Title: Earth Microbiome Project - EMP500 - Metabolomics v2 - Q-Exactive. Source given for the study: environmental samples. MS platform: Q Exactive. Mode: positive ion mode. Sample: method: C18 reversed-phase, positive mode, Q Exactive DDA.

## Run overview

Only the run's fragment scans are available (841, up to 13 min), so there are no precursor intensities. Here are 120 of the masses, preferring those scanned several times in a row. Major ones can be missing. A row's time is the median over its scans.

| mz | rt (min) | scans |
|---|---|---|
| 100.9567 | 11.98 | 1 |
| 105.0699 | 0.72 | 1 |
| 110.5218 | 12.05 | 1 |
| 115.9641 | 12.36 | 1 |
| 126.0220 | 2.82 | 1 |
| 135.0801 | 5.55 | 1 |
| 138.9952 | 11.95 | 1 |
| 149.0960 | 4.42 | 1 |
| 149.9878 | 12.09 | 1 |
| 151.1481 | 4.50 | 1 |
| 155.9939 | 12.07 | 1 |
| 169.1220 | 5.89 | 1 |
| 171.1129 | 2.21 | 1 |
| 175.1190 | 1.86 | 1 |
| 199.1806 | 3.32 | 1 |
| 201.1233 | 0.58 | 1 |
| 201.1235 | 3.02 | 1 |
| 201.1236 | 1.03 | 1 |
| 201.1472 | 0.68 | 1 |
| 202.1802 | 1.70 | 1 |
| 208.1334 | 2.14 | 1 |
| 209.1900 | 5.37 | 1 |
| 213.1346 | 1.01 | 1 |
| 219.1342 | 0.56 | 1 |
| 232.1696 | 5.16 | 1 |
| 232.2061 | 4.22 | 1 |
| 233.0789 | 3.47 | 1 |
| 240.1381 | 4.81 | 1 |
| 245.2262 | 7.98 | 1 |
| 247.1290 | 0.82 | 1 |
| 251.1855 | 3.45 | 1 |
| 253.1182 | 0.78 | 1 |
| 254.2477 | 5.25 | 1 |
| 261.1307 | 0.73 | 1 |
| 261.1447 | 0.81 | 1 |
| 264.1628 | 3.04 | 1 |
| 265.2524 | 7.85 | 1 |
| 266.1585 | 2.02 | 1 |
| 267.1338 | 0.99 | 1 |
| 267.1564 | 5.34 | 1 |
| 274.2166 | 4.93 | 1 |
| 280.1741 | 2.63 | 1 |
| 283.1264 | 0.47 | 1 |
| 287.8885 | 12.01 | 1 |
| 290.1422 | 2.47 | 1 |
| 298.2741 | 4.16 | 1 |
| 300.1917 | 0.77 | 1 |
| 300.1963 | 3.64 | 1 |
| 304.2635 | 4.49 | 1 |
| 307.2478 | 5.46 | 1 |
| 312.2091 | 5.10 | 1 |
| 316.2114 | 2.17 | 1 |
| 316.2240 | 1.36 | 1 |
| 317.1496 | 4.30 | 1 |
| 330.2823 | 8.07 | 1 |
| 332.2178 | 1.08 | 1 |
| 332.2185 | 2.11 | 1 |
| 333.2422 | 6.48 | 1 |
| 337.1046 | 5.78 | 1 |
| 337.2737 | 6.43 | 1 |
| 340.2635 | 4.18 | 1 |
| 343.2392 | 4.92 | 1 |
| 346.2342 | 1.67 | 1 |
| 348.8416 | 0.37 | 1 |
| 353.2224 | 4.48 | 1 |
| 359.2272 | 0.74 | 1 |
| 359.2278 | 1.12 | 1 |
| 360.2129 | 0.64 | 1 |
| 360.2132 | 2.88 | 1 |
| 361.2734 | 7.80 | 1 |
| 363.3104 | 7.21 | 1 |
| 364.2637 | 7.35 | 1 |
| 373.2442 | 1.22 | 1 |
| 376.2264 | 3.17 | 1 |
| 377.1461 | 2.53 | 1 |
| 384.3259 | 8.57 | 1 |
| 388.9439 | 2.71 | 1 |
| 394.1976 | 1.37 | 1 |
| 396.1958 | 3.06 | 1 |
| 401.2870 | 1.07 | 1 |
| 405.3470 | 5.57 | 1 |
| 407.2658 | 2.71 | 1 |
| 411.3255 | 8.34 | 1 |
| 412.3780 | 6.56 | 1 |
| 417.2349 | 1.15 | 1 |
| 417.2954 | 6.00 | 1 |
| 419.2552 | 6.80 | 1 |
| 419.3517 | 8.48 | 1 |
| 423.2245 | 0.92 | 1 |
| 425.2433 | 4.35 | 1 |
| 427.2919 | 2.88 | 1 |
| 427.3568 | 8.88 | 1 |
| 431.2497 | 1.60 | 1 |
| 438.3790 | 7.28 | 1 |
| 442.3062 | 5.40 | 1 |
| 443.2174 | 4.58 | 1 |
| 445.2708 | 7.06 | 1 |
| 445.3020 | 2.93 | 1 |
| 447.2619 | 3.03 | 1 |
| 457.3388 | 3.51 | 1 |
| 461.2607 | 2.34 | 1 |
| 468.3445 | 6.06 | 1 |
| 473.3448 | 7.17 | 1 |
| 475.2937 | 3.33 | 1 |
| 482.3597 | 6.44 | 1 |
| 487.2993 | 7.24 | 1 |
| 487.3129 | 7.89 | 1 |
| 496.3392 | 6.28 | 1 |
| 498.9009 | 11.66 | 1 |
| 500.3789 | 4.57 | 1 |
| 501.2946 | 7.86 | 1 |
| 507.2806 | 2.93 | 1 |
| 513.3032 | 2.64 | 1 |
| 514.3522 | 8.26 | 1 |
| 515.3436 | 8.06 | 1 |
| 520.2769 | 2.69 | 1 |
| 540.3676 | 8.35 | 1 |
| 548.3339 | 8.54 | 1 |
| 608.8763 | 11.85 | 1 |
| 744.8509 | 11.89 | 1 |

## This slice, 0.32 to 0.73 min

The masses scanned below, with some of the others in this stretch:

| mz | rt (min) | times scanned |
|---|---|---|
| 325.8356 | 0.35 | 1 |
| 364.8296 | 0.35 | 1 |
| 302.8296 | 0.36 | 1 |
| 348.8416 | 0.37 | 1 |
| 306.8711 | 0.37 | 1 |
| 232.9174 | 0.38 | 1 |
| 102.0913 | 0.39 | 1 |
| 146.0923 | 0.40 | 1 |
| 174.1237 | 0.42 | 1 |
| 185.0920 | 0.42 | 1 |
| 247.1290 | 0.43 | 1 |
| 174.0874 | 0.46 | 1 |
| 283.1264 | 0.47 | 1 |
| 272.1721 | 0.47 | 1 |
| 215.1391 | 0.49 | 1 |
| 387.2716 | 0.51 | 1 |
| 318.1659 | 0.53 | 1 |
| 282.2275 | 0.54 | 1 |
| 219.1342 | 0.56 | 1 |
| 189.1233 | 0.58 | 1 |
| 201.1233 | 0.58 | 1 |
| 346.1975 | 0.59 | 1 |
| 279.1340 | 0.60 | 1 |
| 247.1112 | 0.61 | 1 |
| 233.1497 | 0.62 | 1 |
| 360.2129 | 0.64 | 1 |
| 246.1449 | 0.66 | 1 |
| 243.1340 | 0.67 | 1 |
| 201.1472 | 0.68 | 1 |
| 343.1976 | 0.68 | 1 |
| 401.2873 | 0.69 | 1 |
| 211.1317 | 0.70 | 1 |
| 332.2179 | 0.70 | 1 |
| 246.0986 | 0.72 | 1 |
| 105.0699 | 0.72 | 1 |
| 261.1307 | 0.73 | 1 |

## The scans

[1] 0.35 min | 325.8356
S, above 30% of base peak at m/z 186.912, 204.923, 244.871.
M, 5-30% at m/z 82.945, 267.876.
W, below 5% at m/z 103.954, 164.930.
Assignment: Likely inorganic or metal-containing ion.

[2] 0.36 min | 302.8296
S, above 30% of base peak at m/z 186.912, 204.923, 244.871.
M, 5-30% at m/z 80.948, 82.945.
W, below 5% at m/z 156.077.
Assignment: Likely inorganic or metal-containing ion.

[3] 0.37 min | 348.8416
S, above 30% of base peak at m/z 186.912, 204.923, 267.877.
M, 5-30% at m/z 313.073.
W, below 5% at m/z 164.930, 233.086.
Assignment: Likely inorganic or metal-containing ion.

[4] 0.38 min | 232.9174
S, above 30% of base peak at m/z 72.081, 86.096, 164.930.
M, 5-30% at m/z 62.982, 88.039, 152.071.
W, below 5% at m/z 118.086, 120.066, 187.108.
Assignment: Unknown.

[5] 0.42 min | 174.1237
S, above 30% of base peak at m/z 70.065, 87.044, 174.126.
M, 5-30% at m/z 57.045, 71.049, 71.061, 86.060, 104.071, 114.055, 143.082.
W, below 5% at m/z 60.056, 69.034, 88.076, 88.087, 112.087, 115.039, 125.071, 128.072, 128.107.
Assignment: Level 3: related to the [M+H]+ ion of Symmetric dimethylarginine, CN=C(NC)NCCCC(N)C(=O)O, with -CH3N (-29.0265 Da). That gives C7H15N3O2 ([M+H]+). The scaffold is a hypothesis.
Annotated peaks:
  143.082: C6H11N2O2+ loss of CH5N
  104.071: C4H10NO2+ loss of C3H6N2
  88.087: C3H10N3+ loss of C4H6O2
  88.076: C4H10NO+ loss of C3H6N2O
  87.044: C4H7O2+ loss of C3H9N3
  86.060: C4H8NO+ loss of C3H8N2O
  71.061: C3H7N2+ loss of C4H9NO2
  71.049: C4H7O+ loss of C3H9N3O
  70.065: C4H8N+ loss of C3H8N2O2
  57.045: C2H5N2+ loss of C5H11NO2

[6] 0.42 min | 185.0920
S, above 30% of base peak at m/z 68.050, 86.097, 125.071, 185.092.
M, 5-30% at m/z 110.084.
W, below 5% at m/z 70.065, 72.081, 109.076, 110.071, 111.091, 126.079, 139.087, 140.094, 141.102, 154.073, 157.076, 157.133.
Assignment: Ion formula C8H13N2O3+; adduct and structure open.
Annotated peaks:
  185.092: precursor
  141.102: C7H13N2O+ loss of CO2
  125.071: C6H9N2O+ loss of C2H4O2
  111.091: C6H11N2+ loss of C2H2O3
  109.076: C6H9N2+ loss of C2H4O3
  86.097: C5H12N+ loss of C3HNO3
  72.081: C4H10N+ loss of C4H3NO3
  70.065: C4H8N+ loss of C4H5NO3
  68.050: C4H6N+ loss of C4H7NO3
Structure candidates for C8H12N2O3 [M+H]+, most likely first:
  COC(C(=O)[O-])c1cn(C)c[n+]1C: 27%
  none of these: 73%

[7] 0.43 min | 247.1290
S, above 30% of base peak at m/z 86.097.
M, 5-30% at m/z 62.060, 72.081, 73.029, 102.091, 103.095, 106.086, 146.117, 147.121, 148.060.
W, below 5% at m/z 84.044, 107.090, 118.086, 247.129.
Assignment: C10H19N2O5+; most likely C10H18N2O5 as [M+H]+. No structure assigned. Likely class: Carboxylic acids and derivatives.
Annotated peaks:
  247.129: precursor
  148.060: C5H10NO4+ loss of C5H9NO
  146.117: C7H16NO2+ loss of C3H3NO3
  106.086: C4H12NO2+ loss of C6H7NO3
  102.091: C5H12NO+ loss of C5H7NO4
  86.097: C5H12N+ loss of C5H7NO5
  73.029: C3H5O2+ loss of C7H14N2O3
  72.081: C4H10N+ loss of C6H9NO5
  62.060: C2H8NO+ loss of C8H11NO4
Structure candidates for C10H18N2O5 [M+H]+, most likely first:
  Ile-Asp, CCC(C)C(N)C(=O)NC(CC(=O)O)C(=O)O: 18%
  Leu-Asp, CC(C)CC(N)C(=O)NC(CC(=O)O)C(=O)O: 11%
  none of these: 71%

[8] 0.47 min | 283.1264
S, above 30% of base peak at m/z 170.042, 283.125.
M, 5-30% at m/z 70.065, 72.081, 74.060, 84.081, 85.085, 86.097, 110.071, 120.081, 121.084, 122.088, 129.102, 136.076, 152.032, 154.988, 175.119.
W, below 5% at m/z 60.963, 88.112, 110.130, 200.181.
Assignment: Best ion formula, uncertain: C11H20N2NaO5+. This ion alone may not settle the call.
Annotated peaks:
  283.125: precursor
  170.042: C5H9NNaO4+ loss of C6H11NO
  152.032: C5H7NNaO3+ loss of C6H13NO2
  136.076: C8H10NO+
  129.102: C6H13N2O+ loss of C5H7NaO4
  120.081: C8H10N+
  88.112: C5H14N+ loss of C6H6NNaO5
  86.097: C5H12N+ loss of C6H8NNaO5
  84.081: C5H10N+ loss of C6H10NNaO5
  74.060: C3H8NO+
  72.081: C4H10N+
  70.065: C4H8N+

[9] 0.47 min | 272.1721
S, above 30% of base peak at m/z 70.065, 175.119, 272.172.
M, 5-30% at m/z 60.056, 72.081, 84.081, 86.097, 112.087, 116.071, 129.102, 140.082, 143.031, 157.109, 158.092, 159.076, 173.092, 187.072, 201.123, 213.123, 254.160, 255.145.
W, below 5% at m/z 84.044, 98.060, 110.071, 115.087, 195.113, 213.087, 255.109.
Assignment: C11H22N5O3+; most likely C11H21N5O3 as [M+H]+. No structure assigned. Likely class: Carboxylic acids and derivatives.
Annotated peaks:
  272.172: precursor
  255.145: C11H19N4O3+ loss of NH3
  254.160: C11H20N5O2+ loss of H2O
  213.123: C10H17N2O3+ loss of CH5N3
  201.123: C9H17N2O3+ loss of C2H5N3
  195.113: C10H15N2O2+ loss of CH7N3O
  175.119: C6H15N4O2+ loss of C5H7NO
  173.092: C7H13N2O3+ loss of C4H9N3
  159.076: C6H11N2O3+ loss of C5H11N3
  158.092: C6H12N3O2+ loss of C5H10N2O
  157.109: C6H13N4O+ loss of C5H9NO2
  140.082: C6H10N3O+ loss of C5H12N2O2
  129.102: C6H13N2O+ loss of C5H9N3O2
  116.071: C5H10NO2+ loss of C6H12N4O
  112.087: C5H10N3+ loss of C6H12N2O3
  98.060: C5H8NO+ loss of C6H14N4O2
  86.097: C5H12N+ loss of C6H10N4O3
  84.081: C5H10N+ loss of C6H12N4O3
  72.081: C4H10N+
  70.065: C4H8N+

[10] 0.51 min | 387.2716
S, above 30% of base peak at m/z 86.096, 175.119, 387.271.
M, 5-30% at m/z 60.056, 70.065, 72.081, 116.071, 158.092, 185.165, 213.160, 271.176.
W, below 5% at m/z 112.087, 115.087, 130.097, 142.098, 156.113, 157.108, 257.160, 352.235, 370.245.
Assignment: Tentatively VIR, CCC(C)C(NC(=O)C(N)C(C)C)C(=O)NC(CCCN=C(N)N)C(=O)O or a related isomer (C17H34N6O4, [M+H]+). Likely class: Polypeptides.
Annotated peaks:
  387.271: precursor
  352.235: C17H30N5O3+ loss of H2O + NH3
  271.176: C12H23N4O3+ loss of C5H12N2O
  257.160: C11H21N4O3+ loss of C6H14N2O
  213.160: C11H21N2O2+ loss of C6H14N4O2
  185.165: C10H21N2O+
  175.119: C6H15N4O2+
  158.092: C6H12N3O2+
  157.108: C6H13N4O+
  156.113: C7H14N3O+
  142.098: C6H12N3O+
  130.097: C5H12N3O+
  116.071: C5H10NO2+
  115.087: C5H11N2O+
  112.087: C5H10N3+
  86.096: C5H12N+
  72.081: C4H10N+
  70.065: C4H8N+
Structure candidates for C17H34N6O4 [M+H]+, most likely first:
  VIR, CCC(C)C(NC(=O)C(N)C(C)C)C(=O)NC(CCCN=C(N)N)C(=O)O: 18%
  valylleucylarginine, CC(C)CC(NC(=O)C(N)C(C)C)C(=O)NC(CCCN=C(N)N)C(=O)O: 10%
  none of these: 72%

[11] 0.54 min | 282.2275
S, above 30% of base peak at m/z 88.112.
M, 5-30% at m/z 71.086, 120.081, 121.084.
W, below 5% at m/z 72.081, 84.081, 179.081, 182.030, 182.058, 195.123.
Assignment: Small ions: 88.112 C5H14N+, 71.086 C5H11+.

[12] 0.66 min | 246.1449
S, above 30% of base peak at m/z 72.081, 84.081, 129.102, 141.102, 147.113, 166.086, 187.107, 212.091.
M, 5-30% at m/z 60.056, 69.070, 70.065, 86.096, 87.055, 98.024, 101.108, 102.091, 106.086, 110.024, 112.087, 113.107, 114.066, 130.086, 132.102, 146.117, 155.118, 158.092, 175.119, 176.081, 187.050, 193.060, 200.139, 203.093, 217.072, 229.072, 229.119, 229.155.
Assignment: C10H20N3O4+; most likely C10H19N3O4 as [M+H]+. No structure assigned. Likely class: Carboxylic acids and derivatives.
Annotated peaks:
  229.119: C10H17N2O4+ loss of NH3
  200.139: C9H18N3O2+ loss of CH2O2
  187.107: C8H15N2O3+ loss of C2H5NO
  176.081: C9H10N3O+
  166.086: C9H12NO2+
  158.092: C6H12N3O2+ loss of C4H8O2
  155.118: C8H15N2O+ loss of C2H5NO3
  147.113: C6H15N2O2+ loss of C4H5NO2
  146.117: C7H16NO2+ loss of C3H4N2O2
  141.102: C7H13N2O+ loss of C3H7NO3
  132.102: C6H14NO2+ loss of C4H6N2O2
  130.086: C6H12NO2+ loss of C4H8N2O2
  129.102: C6H13N2O+ loss of C4H7NO3
  114.066: C4H8N3O+ loss of C6H12O3
  113.107: C6H13N2+ loss of C4H7NO4
  112.087: C5H10N3+ loss of C5H10O4
  110.024: C5H4NO2+
  106.086: C4H12NO2+ loss of C6H8N2O2
  102.091: C5H12NO+ loss of C5H8N2O3
  101.108: C5H13N2+ loss of C5H7NO4
  98.024: C4H4NO2+ loss of C6H16N2O2
  87.055: C3H7N2O+ loss of C7H13NO3
  86.096: C5H12N+ loss of C5H8N2O4
  84.081: C5H10N+ loss of C5H10N2O4
  72.081: C4H10N+ loss of C6H10N2O4
  70.065: C4H8N+ loss of C6H12N2O4
  69.070: C5H9+ loss of C5H11N3O4
Structure candidates for C10H19N3O4 [M+H]+, most likely first:
  Asparaginyl-Isoleucine, CCC(C)C(NC(=O)C(N)CC(N)=O)C(=O)O: 10%
  Asn-Leu, CC(C)CC(NC(=O)C(N)CC(N)=O)C(=O)O: 5%
  none of these: 85%

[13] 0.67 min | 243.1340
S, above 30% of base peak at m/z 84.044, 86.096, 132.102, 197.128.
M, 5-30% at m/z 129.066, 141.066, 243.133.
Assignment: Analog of Pyroglutamylvaline (CC(C)C(NC(=O)C1CCC(=O)N1)C(=O)O); mass difference +14.0157, +CH2. That gives C11H18N2O4 ([M+H]+). Most simply one more CH2 (methylated form or homolog), position undetermined. The link is tentative.
Annotated peaks:
  243.133: precursor
  197.128: C10H17N2O2+ loss of CH2O2
  132.102: C6H14NO2+ loss of C5H5NO2
  129.066: C5H9N2O2+ loss of C6H10O2
  86.096: C5H12N+ loss of C6H7NO4
  84.044: C4H6NO+ loss of C7H13NO3

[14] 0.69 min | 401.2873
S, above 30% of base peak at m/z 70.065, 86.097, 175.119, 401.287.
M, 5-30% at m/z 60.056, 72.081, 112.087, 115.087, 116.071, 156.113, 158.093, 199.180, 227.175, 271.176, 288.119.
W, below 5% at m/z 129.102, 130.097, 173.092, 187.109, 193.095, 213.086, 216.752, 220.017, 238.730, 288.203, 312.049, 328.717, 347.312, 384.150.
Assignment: isoleucylleucylarginine, CCC(C)C(N)C(=O)NC(CC(C)C)C(=O)NC(CCCN=C(N)N)C(=O)O or a close isomer (C18H36N6O4, [M+H]+). Likely class: Polypeptides.
Annotated peaks:
  401.287: precursor
  288.203: C12H26N5O3+ loss of C6H11NO
  271.176: C12H23N4O3+ loss of C6H14N2O
  227.175: C12H23N2O2+ loss of C6H14N4O2
  213.086: C9H13N2O4+ loss of C9H24N4
  199.180: C11H23N2O+
  187.109: C8H15N2O3+
  175.119: C6H15N4O2+
  158.093: C6H12N3O2+
  156.113: C7H14N3O+
  130.097: C5H12N3O+
  129.102: C6H13N2O+
  116.071: C5H10NO2+
  115.087: C5H11N2O+
  112.087: C5H10N3+
  86.097: C5H12N+
  72.081: C4H10N+
  70.065: C4H8N+

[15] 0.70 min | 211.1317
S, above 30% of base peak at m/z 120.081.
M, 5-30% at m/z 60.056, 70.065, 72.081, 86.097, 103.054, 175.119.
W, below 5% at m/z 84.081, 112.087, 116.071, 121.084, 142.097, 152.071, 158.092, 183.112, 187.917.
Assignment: Small ions: 86.097 C5H12N+, 72.081 C4H10N+.

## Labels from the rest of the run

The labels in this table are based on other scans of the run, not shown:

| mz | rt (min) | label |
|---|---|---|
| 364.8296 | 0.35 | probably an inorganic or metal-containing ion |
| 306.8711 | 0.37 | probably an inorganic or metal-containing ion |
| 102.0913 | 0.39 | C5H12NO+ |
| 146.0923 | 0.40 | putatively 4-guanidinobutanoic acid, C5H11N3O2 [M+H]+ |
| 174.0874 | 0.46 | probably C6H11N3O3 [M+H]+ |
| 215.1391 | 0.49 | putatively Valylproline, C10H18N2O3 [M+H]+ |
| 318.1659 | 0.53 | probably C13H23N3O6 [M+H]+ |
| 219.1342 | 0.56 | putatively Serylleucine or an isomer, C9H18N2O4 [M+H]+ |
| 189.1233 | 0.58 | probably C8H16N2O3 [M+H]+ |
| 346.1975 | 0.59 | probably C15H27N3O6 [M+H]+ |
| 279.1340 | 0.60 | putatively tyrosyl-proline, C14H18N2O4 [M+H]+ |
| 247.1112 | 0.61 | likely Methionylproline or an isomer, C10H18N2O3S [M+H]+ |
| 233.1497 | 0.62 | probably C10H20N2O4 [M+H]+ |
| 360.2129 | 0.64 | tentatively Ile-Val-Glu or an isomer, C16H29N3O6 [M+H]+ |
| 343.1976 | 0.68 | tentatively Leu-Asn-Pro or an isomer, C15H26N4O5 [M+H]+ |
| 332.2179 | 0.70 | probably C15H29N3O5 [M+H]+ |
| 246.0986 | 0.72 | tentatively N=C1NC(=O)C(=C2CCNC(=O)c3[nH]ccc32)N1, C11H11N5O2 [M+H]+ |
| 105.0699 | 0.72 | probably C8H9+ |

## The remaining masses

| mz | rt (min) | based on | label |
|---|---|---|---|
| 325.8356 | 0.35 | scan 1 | probably an inorganic or metal-containing ion |
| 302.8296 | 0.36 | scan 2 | probably an inorganic or metal-containing ion |
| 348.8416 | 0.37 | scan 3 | probably an inorganic or metal-containing ion |
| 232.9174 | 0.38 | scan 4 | no label |
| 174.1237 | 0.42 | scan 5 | probably C7H15N3O2 [M+H]+ |
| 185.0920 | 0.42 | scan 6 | C8H13N2O3+ |
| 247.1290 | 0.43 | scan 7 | probably C10H18N2O5 [M+H]+ |
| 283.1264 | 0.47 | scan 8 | tentatively C11H20N2NaO5+ |
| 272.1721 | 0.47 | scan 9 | probably C11H21N5O3 [M+H]+ |
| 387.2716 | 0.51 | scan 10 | tentatively VIR or an isomer, C17H34N6O4 [M+H]+ |
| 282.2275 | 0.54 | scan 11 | no label |
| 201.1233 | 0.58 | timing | probably [M+H-H2O]+ of the molecule that gives 219.1342 (putatively Serylleucine or an isomer) |
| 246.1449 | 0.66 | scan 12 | probably C10H19N3O4 [M+H]+ |
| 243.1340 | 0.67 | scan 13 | probably C11H18N2O4 [M+H]+ |
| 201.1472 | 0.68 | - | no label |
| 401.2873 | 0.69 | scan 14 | isoleucylleucylarginine or an isomer, C18H36N6O4 [M+H]+ |
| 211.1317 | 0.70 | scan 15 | no label |
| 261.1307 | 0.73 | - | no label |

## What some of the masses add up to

- At 0.56 min, 2 masses probably come from one molecule, putatively Serylleucine or an isomer (C9H18N2O4): 219.1342 [M+H]+ and 201.1233 [M+H-H2O]+.